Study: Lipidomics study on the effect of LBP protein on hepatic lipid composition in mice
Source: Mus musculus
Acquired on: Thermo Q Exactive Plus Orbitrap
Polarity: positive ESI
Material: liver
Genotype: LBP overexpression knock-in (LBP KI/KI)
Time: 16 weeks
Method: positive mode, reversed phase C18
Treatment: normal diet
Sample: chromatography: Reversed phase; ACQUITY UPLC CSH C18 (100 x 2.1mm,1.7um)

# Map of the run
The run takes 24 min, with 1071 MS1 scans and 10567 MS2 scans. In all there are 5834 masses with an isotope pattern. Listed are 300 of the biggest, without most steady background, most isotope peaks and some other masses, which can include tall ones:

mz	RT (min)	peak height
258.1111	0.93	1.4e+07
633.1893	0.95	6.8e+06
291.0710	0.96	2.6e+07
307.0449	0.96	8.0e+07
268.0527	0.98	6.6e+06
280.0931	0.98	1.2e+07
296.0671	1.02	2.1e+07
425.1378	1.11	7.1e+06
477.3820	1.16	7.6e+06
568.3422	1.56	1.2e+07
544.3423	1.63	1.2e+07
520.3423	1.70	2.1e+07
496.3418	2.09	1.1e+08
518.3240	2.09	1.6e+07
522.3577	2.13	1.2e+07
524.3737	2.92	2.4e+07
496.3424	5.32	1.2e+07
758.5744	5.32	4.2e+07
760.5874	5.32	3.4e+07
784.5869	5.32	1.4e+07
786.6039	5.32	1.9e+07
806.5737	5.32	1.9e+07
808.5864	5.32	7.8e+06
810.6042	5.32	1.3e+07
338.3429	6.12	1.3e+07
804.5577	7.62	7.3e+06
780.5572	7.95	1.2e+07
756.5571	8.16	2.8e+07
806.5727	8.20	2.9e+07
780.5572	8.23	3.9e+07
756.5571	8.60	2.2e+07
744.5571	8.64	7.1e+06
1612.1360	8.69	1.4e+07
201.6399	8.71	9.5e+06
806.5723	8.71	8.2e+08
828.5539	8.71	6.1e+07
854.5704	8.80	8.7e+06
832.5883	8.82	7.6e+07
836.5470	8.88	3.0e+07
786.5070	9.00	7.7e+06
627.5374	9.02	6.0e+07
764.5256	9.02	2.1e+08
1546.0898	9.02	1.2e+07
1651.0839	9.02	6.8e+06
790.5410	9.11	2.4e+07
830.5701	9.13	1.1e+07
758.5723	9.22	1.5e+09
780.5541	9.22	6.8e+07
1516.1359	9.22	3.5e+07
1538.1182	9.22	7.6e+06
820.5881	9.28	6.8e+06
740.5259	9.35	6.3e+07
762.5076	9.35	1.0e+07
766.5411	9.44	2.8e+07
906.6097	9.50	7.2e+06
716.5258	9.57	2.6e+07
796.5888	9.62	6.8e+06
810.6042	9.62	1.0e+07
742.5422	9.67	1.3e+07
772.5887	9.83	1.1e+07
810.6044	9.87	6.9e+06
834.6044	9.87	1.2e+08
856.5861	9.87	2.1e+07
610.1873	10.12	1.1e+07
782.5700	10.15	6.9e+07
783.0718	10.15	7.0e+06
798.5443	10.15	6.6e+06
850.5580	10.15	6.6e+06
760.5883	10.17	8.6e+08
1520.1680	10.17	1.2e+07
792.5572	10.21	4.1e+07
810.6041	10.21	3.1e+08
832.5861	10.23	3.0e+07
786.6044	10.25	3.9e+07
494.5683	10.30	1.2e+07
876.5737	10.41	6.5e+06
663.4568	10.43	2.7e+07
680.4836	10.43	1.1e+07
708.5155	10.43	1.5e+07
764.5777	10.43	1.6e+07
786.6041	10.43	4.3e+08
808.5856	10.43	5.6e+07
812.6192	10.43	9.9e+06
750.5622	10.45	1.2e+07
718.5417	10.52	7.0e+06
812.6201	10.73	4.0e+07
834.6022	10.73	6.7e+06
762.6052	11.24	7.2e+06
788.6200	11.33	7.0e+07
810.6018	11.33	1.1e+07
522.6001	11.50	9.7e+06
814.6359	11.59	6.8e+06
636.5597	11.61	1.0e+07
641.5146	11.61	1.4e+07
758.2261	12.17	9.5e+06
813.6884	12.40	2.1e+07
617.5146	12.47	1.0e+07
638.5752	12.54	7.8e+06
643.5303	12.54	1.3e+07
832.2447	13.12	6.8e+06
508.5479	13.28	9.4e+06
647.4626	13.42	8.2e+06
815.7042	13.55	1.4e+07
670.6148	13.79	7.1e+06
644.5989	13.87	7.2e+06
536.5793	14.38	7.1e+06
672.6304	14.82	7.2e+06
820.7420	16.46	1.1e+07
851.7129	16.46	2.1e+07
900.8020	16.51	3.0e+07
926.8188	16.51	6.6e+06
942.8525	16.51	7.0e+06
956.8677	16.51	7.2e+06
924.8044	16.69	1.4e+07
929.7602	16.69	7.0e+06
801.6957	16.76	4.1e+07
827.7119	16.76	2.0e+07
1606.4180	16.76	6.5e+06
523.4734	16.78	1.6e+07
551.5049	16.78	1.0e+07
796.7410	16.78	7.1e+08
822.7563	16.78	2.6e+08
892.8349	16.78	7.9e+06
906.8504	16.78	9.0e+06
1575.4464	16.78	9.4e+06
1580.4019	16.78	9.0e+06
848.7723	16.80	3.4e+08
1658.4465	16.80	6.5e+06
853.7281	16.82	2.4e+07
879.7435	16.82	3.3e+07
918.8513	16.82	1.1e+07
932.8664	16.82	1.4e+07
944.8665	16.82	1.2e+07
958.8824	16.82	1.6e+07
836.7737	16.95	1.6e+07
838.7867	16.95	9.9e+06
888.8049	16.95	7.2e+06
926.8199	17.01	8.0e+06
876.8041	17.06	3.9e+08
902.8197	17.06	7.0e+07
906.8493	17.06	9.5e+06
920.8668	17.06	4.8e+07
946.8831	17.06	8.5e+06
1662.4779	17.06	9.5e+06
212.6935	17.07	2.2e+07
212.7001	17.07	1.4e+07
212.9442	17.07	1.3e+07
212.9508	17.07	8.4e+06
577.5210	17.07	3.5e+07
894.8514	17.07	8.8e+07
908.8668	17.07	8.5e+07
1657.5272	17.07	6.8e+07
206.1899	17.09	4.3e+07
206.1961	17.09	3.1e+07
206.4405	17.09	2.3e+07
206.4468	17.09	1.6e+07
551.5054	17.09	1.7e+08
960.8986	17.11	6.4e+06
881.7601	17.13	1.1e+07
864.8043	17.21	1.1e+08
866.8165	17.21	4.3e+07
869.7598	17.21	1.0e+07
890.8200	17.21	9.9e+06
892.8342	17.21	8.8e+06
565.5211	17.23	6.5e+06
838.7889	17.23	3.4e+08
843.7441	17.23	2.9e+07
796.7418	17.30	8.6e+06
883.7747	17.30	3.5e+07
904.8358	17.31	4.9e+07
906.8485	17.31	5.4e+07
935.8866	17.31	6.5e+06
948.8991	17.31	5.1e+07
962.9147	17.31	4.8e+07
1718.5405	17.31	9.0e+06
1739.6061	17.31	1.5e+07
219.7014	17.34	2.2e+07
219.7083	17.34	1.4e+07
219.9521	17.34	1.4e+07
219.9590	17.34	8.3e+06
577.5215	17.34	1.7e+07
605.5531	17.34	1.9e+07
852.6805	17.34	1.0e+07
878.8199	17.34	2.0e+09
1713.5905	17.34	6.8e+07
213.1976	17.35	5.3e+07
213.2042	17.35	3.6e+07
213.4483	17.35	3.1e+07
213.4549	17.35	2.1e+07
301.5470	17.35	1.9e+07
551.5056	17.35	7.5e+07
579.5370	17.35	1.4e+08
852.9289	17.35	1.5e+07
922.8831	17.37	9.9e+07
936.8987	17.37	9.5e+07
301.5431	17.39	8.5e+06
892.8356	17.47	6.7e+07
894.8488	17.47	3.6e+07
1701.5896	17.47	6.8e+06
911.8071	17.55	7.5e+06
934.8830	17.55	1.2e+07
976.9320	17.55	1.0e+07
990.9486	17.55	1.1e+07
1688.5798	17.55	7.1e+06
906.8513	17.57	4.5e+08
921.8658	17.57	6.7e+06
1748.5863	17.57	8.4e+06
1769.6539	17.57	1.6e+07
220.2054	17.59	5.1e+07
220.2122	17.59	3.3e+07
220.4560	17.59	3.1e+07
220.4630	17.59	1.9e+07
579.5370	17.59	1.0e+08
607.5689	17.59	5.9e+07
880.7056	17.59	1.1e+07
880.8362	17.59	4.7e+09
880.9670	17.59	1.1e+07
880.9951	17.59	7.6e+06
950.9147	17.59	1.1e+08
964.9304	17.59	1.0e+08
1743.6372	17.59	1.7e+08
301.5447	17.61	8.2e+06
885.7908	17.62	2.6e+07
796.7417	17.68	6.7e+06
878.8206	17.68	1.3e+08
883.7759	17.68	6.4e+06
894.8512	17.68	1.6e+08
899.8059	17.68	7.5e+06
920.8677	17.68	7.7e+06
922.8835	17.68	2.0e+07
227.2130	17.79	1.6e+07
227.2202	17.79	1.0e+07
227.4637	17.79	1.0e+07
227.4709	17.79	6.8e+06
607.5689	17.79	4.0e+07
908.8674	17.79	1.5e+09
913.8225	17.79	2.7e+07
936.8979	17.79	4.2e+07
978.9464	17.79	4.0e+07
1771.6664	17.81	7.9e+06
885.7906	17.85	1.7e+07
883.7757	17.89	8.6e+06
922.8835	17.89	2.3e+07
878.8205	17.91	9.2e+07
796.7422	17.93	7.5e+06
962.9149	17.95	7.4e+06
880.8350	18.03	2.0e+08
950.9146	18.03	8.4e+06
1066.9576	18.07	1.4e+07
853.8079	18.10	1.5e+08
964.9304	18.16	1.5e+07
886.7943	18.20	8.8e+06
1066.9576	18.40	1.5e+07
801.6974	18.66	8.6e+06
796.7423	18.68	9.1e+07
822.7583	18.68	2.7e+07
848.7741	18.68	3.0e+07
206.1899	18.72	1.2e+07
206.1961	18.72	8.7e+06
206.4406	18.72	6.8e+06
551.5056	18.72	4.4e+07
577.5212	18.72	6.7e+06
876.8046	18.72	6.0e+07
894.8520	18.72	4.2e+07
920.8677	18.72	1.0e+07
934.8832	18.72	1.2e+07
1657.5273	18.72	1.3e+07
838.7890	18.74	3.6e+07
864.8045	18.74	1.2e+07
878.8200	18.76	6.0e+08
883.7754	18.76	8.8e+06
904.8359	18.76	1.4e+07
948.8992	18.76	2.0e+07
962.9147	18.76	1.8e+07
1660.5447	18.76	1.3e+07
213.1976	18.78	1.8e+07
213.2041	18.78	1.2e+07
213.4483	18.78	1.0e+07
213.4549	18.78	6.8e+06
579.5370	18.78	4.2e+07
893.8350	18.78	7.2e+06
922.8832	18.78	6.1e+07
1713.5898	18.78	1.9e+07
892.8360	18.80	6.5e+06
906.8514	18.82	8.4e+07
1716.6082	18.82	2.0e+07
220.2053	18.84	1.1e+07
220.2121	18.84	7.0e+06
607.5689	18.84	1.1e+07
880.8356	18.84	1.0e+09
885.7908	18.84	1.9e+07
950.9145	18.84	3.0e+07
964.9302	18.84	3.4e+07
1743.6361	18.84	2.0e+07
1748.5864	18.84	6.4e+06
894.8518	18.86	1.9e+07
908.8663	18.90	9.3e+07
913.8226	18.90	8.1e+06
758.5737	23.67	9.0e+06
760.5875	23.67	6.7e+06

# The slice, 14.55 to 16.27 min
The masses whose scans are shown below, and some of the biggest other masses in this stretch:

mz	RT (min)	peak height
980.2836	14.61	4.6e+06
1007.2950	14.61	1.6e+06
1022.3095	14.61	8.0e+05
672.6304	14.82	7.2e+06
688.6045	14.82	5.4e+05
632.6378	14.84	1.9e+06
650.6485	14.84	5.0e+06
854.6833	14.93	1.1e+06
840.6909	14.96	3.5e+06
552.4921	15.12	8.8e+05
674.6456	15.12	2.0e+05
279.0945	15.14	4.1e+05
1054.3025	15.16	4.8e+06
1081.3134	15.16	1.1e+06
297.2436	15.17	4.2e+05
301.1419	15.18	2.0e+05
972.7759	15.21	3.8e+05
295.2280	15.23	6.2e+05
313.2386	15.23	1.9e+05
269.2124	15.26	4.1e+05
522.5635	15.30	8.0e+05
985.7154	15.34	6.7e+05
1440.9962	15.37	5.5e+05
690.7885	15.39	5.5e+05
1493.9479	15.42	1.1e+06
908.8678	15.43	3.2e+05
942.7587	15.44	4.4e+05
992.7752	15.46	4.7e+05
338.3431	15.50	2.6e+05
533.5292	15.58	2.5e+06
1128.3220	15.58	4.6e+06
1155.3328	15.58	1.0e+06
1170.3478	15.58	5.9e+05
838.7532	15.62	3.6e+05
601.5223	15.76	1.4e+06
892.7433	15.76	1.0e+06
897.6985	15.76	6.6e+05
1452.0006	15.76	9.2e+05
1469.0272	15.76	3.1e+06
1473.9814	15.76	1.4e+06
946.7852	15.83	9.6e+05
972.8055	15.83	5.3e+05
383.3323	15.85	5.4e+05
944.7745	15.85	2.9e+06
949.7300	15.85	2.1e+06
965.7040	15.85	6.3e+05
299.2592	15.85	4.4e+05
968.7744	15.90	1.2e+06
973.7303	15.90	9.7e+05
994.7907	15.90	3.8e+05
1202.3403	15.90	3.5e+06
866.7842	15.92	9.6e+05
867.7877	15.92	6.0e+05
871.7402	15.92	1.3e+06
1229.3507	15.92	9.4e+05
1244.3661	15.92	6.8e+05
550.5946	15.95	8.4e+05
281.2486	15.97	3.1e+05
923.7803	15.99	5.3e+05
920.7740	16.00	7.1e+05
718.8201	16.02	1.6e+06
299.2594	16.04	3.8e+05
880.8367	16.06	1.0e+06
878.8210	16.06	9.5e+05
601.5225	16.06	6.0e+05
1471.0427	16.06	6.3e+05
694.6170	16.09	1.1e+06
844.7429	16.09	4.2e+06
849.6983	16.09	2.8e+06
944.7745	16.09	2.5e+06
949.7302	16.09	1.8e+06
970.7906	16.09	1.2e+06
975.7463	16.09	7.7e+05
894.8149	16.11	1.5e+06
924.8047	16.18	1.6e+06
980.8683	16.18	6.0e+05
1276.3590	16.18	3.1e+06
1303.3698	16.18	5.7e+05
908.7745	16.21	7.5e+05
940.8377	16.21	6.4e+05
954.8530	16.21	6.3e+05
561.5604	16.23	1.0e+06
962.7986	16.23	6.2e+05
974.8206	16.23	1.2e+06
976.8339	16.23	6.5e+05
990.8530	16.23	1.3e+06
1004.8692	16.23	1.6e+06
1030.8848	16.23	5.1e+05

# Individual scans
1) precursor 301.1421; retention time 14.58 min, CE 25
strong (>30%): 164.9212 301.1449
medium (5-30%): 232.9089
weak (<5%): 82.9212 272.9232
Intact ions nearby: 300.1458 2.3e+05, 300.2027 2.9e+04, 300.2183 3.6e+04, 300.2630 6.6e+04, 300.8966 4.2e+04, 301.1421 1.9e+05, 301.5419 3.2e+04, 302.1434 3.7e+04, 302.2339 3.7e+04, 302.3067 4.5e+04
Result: Composition C16H22NaO4+; not identified further. This ion alone may not settle the call.

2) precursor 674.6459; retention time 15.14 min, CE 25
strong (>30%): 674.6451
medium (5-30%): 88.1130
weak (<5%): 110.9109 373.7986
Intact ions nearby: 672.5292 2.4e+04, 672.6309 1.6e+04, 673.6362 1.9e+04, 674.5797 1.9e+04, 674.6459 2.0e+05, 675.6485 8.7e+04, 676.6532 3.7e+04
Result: Likely the lipid Cer 42:0;O2 (C42H85NO3, [M+Na]+). This ion alone may not settle the call.
Assigned peaks:
88.1130: C5H14N+
674.6451: precursor

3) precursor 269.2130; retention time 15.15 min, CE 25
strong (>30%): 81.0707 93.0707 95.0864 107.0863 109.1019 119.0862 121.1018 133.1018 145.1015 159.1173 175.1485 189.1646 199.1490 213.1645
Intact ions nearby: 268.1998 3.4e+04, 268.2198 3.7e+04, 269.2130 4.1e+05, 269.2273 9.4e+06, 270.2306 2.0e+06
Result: Best ion formula, uncertain: C16H29O3+. The spectrum may be mixed.
Assigned peaks:
81.0707: C6H9+
93.0707: C7H9+
95.0864: C7H11+
107.0863: C8H11+
109.1019: C8H13+
119.0862: C9H11+
121.1018: C9H13+
133.1018: C10H13+
145.1015: C11H13+
189.1646: C14H21+
199.1490: C15H19+

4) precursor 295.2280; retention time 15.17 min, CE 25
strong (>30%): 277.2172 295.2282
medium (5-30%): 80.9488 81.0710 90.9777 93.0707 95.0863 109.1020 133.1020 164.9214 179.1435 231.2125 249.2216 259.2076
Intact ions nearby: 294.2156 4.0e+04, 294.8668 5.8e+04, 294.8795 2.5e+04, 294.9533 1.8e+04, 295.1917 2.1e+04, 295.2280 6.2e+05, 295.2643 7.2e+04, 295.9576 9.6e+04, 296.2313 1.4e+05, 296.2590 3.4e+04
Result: Composition C18H31O3+; not identified further.

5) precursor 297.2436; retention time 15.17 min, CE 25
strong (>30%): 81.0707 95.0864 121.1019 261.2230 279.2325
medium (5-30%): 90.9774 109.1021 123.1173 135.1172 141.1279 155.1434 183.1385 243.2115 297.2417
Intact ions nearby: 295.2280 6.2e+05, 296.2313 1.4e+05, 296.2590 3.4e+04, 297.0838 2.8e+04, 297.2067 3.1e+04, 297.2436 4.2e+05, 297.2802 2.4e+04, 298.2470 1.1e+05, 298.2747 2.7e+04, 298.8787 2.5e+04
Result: Composition C18H33O3+; not identified further.
Assigned peaks:
81.0707: C6H9+
95.0864: C7H11+
109.1021: C8H13+
121.1019: C9H13+
123.1173: C9H15+
135.1172: C10H15+
141.1279: C9H17O+
155.1434: C10H19O+
261.2230: C18H29O+ (loss of 2 H2O)
297.2417: precursor

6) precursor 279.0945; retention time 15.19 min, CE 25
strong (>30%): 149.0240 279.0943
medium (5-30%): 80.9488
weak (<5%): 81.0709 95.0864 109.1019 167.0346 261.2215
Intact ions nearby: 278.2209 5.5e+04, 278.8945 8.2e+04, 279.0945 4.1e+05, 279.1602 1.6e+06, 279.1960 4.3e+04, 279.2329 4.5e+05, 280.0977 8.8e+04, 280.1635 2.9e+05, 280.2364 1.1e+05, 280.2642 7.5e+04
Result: Composition C18H16OP+; not identified further. Much of the strong signal is not assigned to this ion. The spectrum may be mixed.

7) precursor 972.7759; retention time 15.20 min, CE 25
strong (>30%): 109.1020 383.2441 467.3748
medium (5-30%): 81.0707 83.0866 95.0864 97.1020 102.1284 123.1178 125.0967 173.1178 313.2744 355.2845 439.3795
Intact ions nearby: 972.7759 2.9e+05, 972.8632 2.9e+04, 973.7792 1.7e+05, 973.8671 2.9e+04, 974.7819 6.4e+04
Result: By mass alone: 123.1178 C9H15+, 109.1020 C8H13+, 102.1284 C6H16N+, 97.1020 C7H13+, 95.0864 C7H11+, 83.0866 C6H11+, 81.0707 C6H9+. No formula scored well. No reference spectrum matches.

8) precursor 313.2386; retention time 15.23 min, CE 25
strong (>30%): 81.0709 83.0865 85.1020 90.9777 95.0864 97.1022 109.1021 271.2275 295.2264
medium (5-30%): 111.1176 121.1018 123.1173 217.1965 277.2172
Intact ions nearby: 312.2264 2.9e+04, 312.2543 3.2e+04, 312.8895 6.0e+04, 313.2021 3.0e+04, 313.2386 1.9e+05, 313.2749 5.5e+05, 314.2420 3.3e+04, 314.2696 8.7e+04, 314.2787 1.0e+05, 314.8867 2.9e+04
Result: Composition C18H33O4+; not identified further. The spectrum may be mixed.
Assigned peaks:
81.0709: C6H9+
83.0865: C6H11+
85.1020: C6H13+
95.0864: C7H11+
97.1022: C7H13+
109.1021: C8H13+
111.1176: C8H15+
121.1018: C9H13+
123.1173: C9H15+
217.1965: C16H25+

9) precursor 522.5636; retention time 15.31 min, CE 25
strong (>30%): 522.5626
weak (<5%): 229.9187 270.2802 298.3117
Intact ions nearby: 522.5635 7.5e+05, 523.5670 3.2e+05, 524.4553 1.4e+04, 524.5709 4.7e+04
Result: Best ion formula, uncertain: C35H72NO+.

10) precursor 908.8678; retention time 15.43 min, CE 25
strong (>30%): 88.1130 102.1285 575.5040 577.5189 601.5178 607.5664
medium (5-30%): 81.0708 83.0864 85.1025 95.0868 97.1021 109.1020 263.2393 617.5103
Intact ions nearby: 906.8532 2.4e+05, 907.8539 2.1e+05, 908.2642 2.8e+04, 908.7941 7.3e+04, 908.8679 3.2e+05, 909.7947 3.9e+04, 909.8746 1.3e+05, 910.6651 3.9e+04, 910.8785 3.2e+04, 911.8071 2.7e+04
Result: Composition C57H114NO6+; not identified further. Class: Glycerolipids.
Assigned peaks:
81.0708: C6H9+
83.0864: C6H11+
85.1025: C6H13+
95.0868: C7H11+
97.1021: C7H13+
109.1020: C8H13+
263.2393: C18H31O+

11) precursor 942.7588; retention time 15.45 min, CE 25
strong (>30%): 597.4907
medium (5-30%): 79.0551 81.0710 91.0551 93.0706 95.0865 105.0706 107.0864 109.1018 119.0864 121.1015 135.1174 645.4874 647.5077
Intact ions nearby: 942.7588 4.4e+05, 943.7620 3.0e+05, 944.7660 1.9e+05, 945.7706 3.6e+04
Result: C61H100NO6+; most likely C61H96O6 as [M+NH4]+. No structure assigned. Class: Glycerolipids.
Assigned peaks:
79.0551: C6H7+
81.0710: C6H9+
91.0551: C7H7+
93.0706: C7H9+
95.0865: C7H11+
105.0706: C8H9+
107.0864: C8H11+
109.1018: C8H13+
119.0864: C9H11+
121.1015: C9H13+
135.1174: C10H15+
597.4907: C39H65O4+
647.5077: C43H67O4+

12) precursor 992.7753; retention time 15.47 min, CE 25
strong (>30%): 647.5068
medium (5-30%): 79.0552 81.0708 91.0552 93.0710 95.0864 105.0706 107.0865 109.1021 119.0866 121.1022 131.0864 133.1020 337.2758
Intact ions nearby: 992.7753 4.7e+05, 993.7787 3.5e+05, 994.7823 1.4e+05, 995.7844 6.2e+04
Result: Lipid: TG 62:14 (C65H98O6, [M+NH4]+).
Assigned peaks:
79.0552: C6H7+
81.0708: C6H9+
91.0552: C7H7+
93.0710: C7H9+
95.0864: C7H11+
105.0706: C8H9+
107.0865: C8H11+
109.1021: C8H13+
119.0866: C9H11+
121.1022: C9H13+
131.0864: C10H11+
133.1020: C10H13+
337.2758: C21H37O3+
647.5068: C43H67O4+

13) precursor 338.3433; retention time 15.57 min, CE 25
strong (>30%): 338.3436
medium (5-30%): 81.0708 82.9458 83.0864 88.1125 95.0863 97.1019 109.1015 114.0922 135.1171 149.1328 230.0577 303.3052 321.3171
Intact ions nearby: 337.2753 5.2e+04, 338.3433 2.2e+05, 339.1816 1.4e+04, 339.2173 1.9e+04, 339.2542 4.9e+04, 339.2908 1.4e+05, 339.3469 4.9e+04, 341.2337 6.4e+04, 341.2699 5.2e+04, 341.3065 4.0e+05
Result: [M+H]+ of FA 22:1 amide, C22H43NO.
Assigned peaks:
81.0708: C6H9+
83.0864: C6H11+
88.1125: C5H14N+
95.0863: C7H11+
97.1019: C7H13+
109.1015: C8H13+
114.0922: C6H12NO+
135.1171: C10H15+
149.1328: C11H17+
321.3171: C22H41O+ (loss of NH3)
338.3436: precursor

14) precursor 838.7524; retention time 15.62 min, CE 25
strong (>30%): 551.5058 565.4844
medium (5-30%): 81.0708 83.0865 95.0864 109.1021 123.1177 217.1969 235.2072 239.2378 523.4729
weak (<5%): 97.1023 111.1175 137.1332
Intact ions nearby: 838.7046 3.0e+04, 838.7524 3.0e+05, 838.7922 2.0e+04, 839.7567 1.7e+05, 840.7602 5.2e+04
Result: By mass alone: 123.1177 C9H15+, 109.1021 C8H13+, 95.0864 C7H11+, 83.0865 C6H11+, 81.0708 C6H9+. No formula scored well. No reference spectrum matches.

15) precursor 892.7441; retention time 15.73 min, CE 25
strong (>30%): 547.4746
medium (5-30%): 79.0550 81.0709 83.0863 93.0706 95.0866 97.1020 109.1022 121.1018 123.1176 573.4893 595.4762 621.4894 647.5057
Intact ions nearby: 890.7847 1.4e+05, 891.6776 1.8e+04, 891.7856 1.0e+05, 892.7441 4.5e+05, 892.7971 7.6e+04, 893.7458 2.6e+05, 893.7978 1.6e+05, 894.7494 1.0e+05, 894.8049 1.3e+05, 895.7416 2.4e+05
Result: Lipid: TG 54:8 (C57H94O6, [M+NH4]+).
Assigned peaks:
79.0550: C6H7+
81.0709: C6H9+
83.0863: C6H11+
93.0706: C7H9+
95.0866: C7H11+
97.1020: C7H13+
109.1022: C8H13+
121.1018: C9H13+
123.1176: C9H15+
595.4762: C39H63O4+

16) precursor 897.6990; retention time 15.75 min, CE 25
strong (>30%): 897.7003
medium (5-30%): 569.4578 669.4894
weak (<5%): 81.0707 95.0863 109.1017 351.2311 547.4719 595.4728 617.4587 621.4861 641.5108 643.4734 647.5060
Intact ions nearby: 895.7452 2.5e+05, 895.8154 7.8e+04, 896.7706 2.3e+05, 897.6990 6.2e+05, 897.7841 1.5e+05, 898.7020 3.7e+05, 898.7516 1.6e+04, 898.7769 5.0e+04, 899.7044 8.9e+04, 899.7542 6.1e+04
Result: Comes out with scan 15, and together they fit one molecule, C57H94O6, as [M+NH4]+ there and [M+Na]+ here. That would make the ion C57H94NaO6+.
Assigned peaks:
81.0707: C6H9+
95.0863: C7H11+
109.1017: C8H13+
351.2311: C22H32NaO2+
569.4578: C35H62NaO4+
595.4728: C37H64NaO4+
617.4587: C39H62NaO4+
643.4734: C41H64NaO4+
647.5060: C41H68NaO4+
669.4894: C43H66NaO4+
897.7003: precursor

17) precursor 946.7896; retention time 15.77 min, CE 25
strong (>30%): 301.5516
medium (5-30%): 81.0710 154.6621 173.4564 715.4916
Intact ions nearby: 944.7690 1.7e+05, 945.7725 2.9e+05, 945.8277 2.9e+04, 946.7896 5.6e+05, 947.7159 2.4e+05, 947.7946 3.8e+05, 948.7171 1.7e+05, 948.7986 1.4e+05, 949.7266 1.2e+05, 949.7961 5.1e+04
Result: Composition C61H104NO6+; not identified further. This scan alone may not settle the call. Much of the strong signal is not assigned to this ion.

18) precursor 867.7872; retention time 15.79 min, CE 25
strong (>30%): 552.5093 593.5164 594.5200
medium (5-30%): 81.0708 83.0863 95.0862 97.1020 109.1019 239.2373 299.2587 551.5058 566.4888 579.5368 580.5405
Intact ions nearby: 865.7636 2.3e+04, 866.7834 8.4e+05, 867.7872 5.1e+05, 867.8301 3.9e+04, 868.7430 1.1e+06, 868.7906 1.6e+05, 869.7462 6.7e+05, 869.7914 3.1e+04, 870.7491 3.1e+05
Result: Composition C53H104NO7+; not identified further. The selected precursor is its M+1 isotope peak.

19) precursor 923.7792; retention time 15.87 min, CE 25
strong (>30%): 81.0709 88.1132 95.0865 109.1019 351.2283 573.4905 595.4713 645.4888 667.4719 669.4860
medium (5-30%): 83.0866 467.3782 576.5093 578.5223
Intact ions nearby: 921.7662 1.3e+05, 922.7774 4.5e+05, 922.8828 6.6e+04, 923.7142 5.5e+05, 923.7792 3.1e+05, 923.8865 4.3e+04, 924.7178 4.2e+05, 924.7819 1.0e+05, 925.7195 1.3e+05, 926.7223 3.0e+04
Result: By mass alone: 109.1019 C8H13+, 95.0865 C7H11+, 88.1132 C5H14N+, 83.0866 C6H11+, 81.0709 C6H9+. No formula scored well. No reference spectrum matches. The spectrum may be mixed.

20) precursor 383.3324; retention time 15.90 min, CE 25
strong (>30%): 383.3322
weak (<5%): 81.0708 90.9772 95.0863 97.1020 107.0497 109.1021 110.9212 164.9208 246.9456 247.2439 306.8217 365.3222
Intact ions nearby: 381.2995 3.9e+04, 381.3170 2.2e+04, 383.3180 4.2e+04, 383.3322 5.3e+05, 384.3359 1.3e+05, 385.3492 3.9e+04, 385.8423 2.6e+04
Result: Composition C27H43O+; not identified further. Class: Steroids and steroid derivatives.
Assigned peaks:
81.0708: C6H9+
95.0863: C7H11+
97.1020: C7H13+
107.0497: C7H7O+
109.1021: C8H13+
247.2439: C18H31+
365.3222: C27H41+ (loss of H2O)
383.3322: precursor

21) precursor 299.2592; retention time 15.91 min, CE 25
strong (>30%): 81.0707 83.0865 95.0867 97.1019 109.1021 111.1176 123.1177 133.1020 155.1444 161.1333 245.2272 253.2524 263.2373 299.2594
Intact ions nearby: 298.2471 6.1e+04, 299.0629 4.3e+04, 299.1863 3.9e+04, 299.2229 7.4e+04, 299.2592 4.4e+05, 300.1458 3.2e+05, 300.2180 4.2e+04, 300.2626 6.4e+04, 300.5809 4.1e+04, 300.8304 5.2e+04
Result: Composition C18H35O3+; not identified further.
Assigned peaks:
81.0707: C6H9+
83.0865: C6H11+
95.0867: C7H11+
97.1019: C7H13+
109.1021: C8H13+
111.1176: C8H15+
123.1177: C9H15+
133.1020: C10H13+
155.1444: C10H19O+
161.1333: C12H17+
299.2594: precursor

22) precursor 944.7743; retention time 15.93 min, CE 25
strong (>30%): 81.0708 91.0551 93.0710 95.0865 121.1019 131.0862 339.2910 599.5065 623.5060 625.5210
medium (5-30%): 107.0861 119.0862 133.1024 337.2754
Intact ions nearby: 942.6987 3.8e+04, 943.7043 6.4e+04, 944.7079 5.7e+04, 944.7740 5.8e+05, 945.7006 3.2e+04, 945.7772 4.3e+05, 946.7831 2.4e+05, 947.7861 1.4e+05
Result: Best ion formula, uncertain: C61H102NO6+.
Assigned peaks:
81.0708: C6H9+
91.0551: C7H7+
93.0710: C7H9+
95.0865: C7H11+
107.0861: C8H11+
119.0862: C9H11+
121.1019: C9H13+
131.0862: C10H11+
133.1024: C10H13+
337.2754: C21H37O3+
339.2910: C21H39O3+
599.5065: C39H67O4+

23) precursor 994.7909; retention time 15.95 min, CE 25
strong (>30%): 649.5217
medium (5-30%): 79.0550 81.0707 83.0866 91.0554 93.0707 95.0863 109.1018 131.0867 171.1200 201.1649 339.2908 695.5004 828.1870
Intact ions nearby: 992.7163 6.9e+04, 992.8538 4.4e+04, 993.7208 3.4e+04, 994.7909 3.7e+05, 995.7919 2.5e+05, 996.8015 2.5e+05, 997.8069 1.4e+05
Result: Composition C65H104NO6+; not identified further.

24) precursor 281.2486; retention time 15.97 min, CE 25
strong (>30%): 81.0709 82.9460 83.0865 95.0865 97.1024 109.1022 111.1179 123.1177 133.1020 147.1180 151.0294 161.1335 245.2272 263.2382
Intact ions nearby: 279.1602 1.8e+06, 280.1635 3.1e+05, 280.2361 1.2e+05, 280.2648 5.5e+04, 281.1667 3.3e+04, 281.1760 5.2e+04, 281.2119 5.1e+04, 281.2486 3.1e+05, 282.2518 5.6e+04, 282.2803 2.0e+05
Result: Composition C18H33O2+; not identified further. Class: Fatty Acyls.
Assigned peaks:
81.0709: C6H9+
83.0865: C6H11+
95.0865: C7H11+
97.1024: C7H13+
109.1022: C8H13+
111.1179: C8H15+
123.1177: C9H15+
133.1020: C10H13+
147.1180: C11H15+
263.2382: C18H31O+ (loss of H2O)

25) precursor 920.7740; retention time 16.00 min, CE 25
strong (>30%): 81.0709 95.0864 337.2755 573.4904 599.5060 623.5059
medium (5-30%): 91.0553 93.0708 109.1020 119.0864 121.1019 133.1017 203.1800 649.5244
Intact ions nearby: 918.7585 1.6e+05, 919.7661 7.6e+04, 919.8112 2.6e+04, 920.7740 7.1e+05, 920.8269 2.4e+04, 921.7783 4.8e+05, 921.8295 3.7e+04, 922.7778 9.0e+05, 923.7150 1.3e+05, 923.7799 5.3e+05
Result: triacylglycerol; TG 56:8; C59H98O6; [M+NH4]+.
Assigned peaks:
81.0709: C6H9+
91.0553: C7H7+
93.0708: C7H9+
95.0864: C7H11+
109.1020: C8H13+
119.0864: C9H11+
121.1019: C9H13+
133.1017: C10H13+
337.2755: C21H37O3+
649.5244: C43H69O4+

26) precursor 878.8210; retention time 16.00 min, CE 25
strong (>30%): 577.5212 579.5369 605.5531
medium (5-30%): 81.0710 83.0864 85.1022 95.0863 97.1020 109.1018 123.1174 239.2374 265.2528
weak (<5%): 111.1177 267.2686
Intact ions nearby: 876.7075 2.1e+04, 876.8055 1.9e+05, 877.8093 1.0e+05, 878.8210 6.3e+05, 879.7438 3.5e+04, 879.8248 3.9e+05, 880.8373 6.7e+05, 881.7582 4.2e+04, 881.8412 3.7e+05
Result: triacylglycerol; TG 52:1; C55H104O6; [M+NH4]+.
Assigned peaks:
81.0710: C6H9+
83.0864: C6H11+
85.1022: C6H13+
95.0863: C7H11+
97.1020: C7H13+
109.1018: C8H13+
111.1177: C8H15+
123.1174: C9H15+

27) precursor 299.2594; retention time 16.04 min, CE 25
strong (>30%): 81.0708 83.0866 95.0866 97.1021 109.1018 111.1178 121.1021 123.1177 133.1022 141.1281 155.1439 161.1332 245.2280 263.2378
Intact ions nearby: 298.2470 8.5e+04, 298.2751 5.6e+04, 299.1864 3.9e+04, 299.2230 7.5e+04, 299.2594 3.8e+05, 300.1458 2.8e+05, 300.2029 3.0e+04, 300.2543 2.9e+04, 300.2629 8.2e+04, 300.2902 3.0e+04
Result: Composition C18H35O3+; not identified further.
Assigned peaks:
81.0708: C6H9+
83.0866: C6H11+
95.0866: C7H11+
97.1021: C7H13+
109.1018: C8H13+
111.1178: C8H15+
121.1021: C9H13+
123.1177: C9H15+
133.1022: C10H13+
141.1281: C9H17O+
155.1439: C10H19O+
161.1332: C12H17+
245.2280: C18H29+ (loss of 3 H2O)

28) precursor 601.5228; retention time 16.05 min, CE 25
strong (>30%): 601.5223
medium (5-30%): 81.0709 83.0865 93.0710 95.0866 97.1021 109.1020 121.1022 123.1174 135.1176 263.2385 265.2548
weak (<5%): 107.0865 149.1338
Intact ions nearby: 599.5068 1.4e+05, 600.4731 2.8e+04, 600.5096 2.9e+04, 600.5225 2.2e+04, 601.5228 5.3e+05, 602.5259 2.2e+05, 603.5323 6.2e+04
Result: C39H69O4+; most likely C39H70O5 as [M+H-H2O]+. No structure assigned. Class: Glycerolipids.
Assigned peaks:
81.0709: C6H9+
83.0865: C6H11+
93.0710: C7H9+
95.0866: C7H11+
97.1021: C7H13+
107.0865: C8H11+
109.1020: C8H13+
121.1022: C9H13+
123.1174: C9H15+
135.1176: C10H15+
149.1338: C11H17+
263.2385: C18H31O+
265.2548: C18H33O+
601.5223: precursor

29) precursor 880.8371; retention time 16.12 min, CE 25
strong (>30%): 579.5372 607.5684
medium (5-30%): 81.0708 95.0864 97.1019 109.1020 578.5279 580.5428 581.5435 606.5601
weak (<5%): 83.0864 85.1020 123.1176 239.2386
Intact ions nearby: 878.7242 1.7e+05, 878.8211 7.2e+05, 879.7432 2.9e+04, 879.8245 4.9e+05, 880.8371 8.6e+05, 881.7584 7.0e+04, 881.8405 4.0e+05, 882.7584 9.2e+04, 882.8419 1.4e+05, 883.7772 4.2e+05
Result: [M+NH4]+ of TG 52:0, C55H106O6 (rule-based lipid annotation).
Assigned peaks:
81.0708: C6H9+
83.0864: C6H11+
85.1020: C6H13+
95.0864: C7H11+
97.1019: C7H13+
109.1020: C8H13+
123.1176: C9H15+
239.2386: C16H31O+

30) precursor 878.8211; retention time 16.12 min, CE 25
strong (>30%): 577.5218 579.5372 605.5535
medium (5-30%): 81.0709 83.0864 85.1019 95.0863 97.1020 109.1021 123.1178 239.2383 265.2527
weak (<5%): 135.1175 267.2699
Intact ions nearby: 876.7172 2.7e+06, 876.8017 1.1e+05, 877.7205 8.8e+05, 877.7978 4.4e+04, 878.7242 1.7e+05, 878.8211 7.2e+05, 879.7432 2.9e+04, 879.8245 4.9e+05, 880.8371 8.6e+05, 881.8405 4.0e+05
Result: Lipid: TG 52:1 (C55H104O6, [M+NH4]+).
Assigned peaks:
81.0709: C6H9+
83.0864: C6H11+
85.1019: C6H13+
95.0863: C7H11+
97.1020: C7H13+
109.1021: C8H13+
123.1178: C9H15+
239.2383: C16H31O+
577.5218: C37H69O4+
605.5535: C39H73O4+

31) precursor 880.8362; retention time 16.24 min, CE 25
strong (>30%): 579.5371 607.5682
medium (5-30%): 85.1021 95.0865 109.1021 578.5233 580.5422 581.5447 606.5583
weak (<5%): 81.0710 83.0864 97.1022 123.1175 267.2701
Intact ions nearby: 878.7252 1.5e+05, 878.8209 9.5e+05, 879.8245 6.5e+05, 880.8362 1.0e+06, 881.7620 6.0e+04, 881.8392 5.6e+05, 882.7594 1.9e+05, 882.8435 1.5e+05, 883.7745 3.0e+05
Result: [M+NH4]+ of TG 52:0, C55H106O6 (rule-based lipid annotation).
Assigned peaks:
81.0710: C6H9+
85.1021: C6H13+
95.0865: C7H11+
97.1022: C7H13+
109.1021: C8H13+

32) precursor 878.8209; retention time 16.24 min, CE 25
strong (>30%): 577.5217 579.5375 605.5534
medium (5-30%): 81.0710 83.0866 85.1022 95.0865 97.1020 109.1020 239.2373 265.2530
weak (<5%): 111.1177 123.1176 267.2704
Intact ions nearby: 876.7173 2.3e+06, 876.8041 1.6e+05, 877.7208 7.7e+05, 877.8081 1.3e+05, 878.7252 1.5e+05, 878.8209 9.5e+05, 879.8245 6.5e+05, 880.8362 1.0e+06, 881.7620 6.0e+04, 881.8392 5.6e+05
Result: triacylglycerol; TG 52:1; C55H104O6; [M+NH4]+.
Assigned peaks:
81.0710: C6H9+
83.0866: C6H11+
85.1022: C6H13+
95.0865: C7H11+
97.1020: C7H13+
109.1020: C8H13+
123.1176: C9H15+
267.2704: C18H35O+
579.5375: C37H71O4+
605.5534: C39H73O4+

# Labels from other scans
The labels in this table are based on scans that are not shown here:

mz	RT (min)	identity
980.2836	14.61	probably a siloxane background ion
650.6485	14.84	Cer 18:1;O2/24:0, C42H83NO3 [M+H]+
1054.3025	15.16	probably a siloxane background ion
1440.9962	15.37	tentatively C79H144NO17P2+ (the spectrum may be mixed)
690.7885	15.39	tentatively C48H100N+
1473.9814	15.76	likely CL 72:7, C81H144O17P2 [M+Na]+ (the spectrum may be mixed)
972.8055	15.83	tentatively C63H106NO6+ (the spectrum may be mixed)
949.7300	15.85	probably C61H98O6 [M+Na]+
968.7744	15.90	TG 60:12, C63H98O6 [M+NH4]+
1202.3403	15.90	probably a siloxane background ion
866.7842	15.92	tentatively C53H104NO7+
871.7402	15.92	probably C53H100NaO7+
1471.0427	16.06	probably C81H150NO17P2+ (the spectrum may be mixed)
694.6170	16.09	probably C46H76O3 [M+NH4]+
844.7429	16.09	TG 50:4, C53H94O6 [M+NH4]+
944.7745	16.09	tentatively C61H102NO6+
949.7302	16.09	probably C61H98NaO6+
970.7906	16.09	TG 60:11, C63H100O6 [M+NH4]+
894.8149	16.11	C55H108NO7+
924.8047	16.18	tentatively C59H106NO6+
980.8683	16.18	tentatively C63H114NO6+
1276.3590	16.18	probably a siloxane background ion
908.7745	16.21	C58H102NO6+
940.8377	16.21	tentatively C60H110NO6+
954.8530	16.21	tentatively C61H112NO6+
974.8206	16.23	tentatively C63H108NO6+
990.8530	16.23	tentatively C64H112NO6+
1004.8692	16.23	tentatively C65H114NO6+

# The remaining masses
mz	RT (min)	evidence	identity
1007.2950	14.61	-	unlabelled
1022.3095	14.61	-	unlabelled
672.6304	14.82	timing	probably [M+Na]+ of the molecule that gives 650.6485 (Cer 18:1;O2/24:0)
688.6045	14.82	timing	probably [M+K]+ of the molecule that gives 650.6485 (Cer 18:1;O2/24:0)
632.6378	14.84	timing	probably [M+H-H2O]+ of the molecule that gives 650.6485 (Cer 18:1;O2/24:0)
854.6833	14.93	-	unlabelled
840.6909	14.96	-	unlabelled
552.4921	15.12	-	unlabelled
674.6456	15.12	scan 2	likely Cer 42:0;O2, C42H85NO3 [M+Na]+
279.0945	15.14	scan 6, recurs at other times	probably C18H16OP+ (the spectrum may be mixed) (perhaps background, or a peak's tail)
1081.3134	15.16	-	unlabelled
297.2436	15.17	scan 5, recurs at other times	C18H33O3+ (perhaps background, or a peak's tail)
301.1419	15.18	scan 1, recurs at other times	probably C16H22NaO4+ (perhaps background, or a peak's tail)
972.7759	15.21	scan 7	unlabelled
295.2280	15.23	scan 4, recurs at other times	probably C18H31O3+ (perhaps background, or a peak's tail)
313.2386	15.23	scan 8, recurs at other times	C18H33O4+ (the spectrum may be mixed) (perhaps background, or a peak's tail)
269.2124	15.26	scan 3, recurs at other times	tentatively C16H29O3+ (the spectrum may be mixed) (perhaps background, or a peak's tail)
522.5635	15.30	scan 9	tentatively C35H72NO+
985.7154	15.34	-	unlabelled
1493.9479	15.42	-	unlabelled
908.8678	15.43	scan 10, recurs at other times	C57H114NO6+ (perhaps background, or a peak's tail)
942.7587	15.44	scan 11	probably C61H96O6 [M+NH4]+
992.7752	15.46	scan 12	TG 62:14, C65H98O6 [M+NH4]+
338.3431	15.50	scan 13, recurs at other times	FA 22:1 amide, C22H43NO [M+H]+, usually a lab contaminant (perhaps background, or a peak's tail)
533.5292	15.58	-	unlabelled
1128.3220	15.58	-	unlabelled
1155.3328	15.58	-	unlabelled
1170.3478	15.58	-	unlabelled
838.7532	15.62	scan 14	unlabelled
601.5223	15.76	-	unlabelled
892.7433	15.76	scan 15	TG 54:8, C57H94O6 [M+NH4]+
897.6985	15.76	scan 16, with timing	probably [M+Na]+ of the molecule that gives 892.7433 (TG 54:8)
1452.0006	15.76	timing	probably [M+H]+ of the molecule that gives 1473.9814 (likely CL 72:7)
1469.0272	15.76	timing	probably [M+NH4]+ of the molecule that gives 1473.9814 (likely CL 72:7)
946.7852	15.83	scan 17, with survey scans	probably an isotope peak of 944.7745, and not the ion that its scan alone suggests
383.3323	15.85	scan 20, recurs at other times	C27H43O+ (perhaps background, or a peak's tail)
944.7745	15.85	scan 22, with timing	probably [M+NH4]+ of the molecule that gives 949.7300 (C61H98O6)
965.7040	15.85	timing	probably [M+K]+ of the molecule that gives 949.7300 (C61H98O6)
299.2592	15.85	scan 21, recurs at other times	C18H35O3+ (perhaps background, or a peak's tail)
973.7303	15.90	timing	probably [M+Na]+ of the molecule that gives 968.7744 (TG 60:12)
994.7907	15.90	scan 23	probably C65H104NO6+
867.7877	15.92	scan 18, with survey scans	probably an isotope peak of 866.7842
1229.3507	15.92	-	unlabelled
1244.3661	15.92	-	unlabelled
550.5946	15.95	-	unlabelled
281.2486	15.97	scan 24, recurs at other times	C18H33O2+ (perhaps background, or a peak's tail)
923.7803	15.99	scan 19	unlabelled
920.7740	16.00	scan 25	TG 56:8, C59H98O6 [M+NH4]+
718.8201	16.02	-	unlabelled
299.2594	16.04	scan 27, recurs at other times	C18H35O3+ (perhaps background, or a peak's tail)
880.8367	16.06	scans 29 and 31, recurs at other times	TG 52:0, C55H106O6 [M+NH4]+ (perhaps background, or a peak's tail)
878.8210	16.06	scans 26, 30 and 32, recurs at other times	TG 52:1, C55H104O6 [M+NH4]+ (perhaps background, or a peak's tail)
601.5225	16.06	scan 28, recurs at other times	probably C39H70O5 [M+H-H2O]+ (perhaps background, or a peak's tail)
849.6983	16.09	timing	probably [M+Na]+ of the molecule that gives 844.7429 (TG 50:4)
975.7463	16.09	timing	probably [M+Na]+ of the molecule that gives 970.7906 (TG 60:11)
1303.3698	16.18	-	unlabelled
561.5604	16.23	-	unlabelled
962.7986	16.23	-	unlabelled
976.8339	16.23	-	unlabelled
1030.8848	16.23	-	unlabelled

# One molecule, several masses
- At 14.84 min, 4 masses probably come from one molecule, Cer 18:1;O2/24:0 (C42H83NO3): 650.6485 [M+H]+, 672.6304 [M+Na]+, 688.6045 [M+K]+ and 632.6378 [M+H-H2O]+.
- At 15.76 min, 2 masses probably come from one molecule, TG 54:8 (C57H94O6): 892.7433 [M+NH4]+ and 897.6985 [M+Na]+.
- At 15.76 min, 3 masses probably come from one molecule, likely CL 72:7 (C81H144O17P2): 1473.9814 [M+Na]+, 1452.0006 [M+H]+ and 1469.0272 [M+NH4]+.
- At 15.85 min, 3 masses probably come from one molecule, C61H98O6: 949.7300 [M+Na]+, 944.7745 [M+NH4]+ and 965.7040 [M+K]+.
- At 15.90 min, 2 masses probably come from one molecule, TG 60:12 (C63H98O6): 968.7744 [M+NH4]+ and 973.7303 [M+Na]+.
- At 16.09 min, 2 masses probably come from one molecule, TG 50:4 (C53H94O6): 844.7429 [M+NH4]+ and 849.6983 [M+Na]+.
- At 16.09 min, 2 masses probably come from one molecule, TG 60:11 (C63H100O6): 970.7906 [M+NH4]+ and 975.7463 [M+Na]+.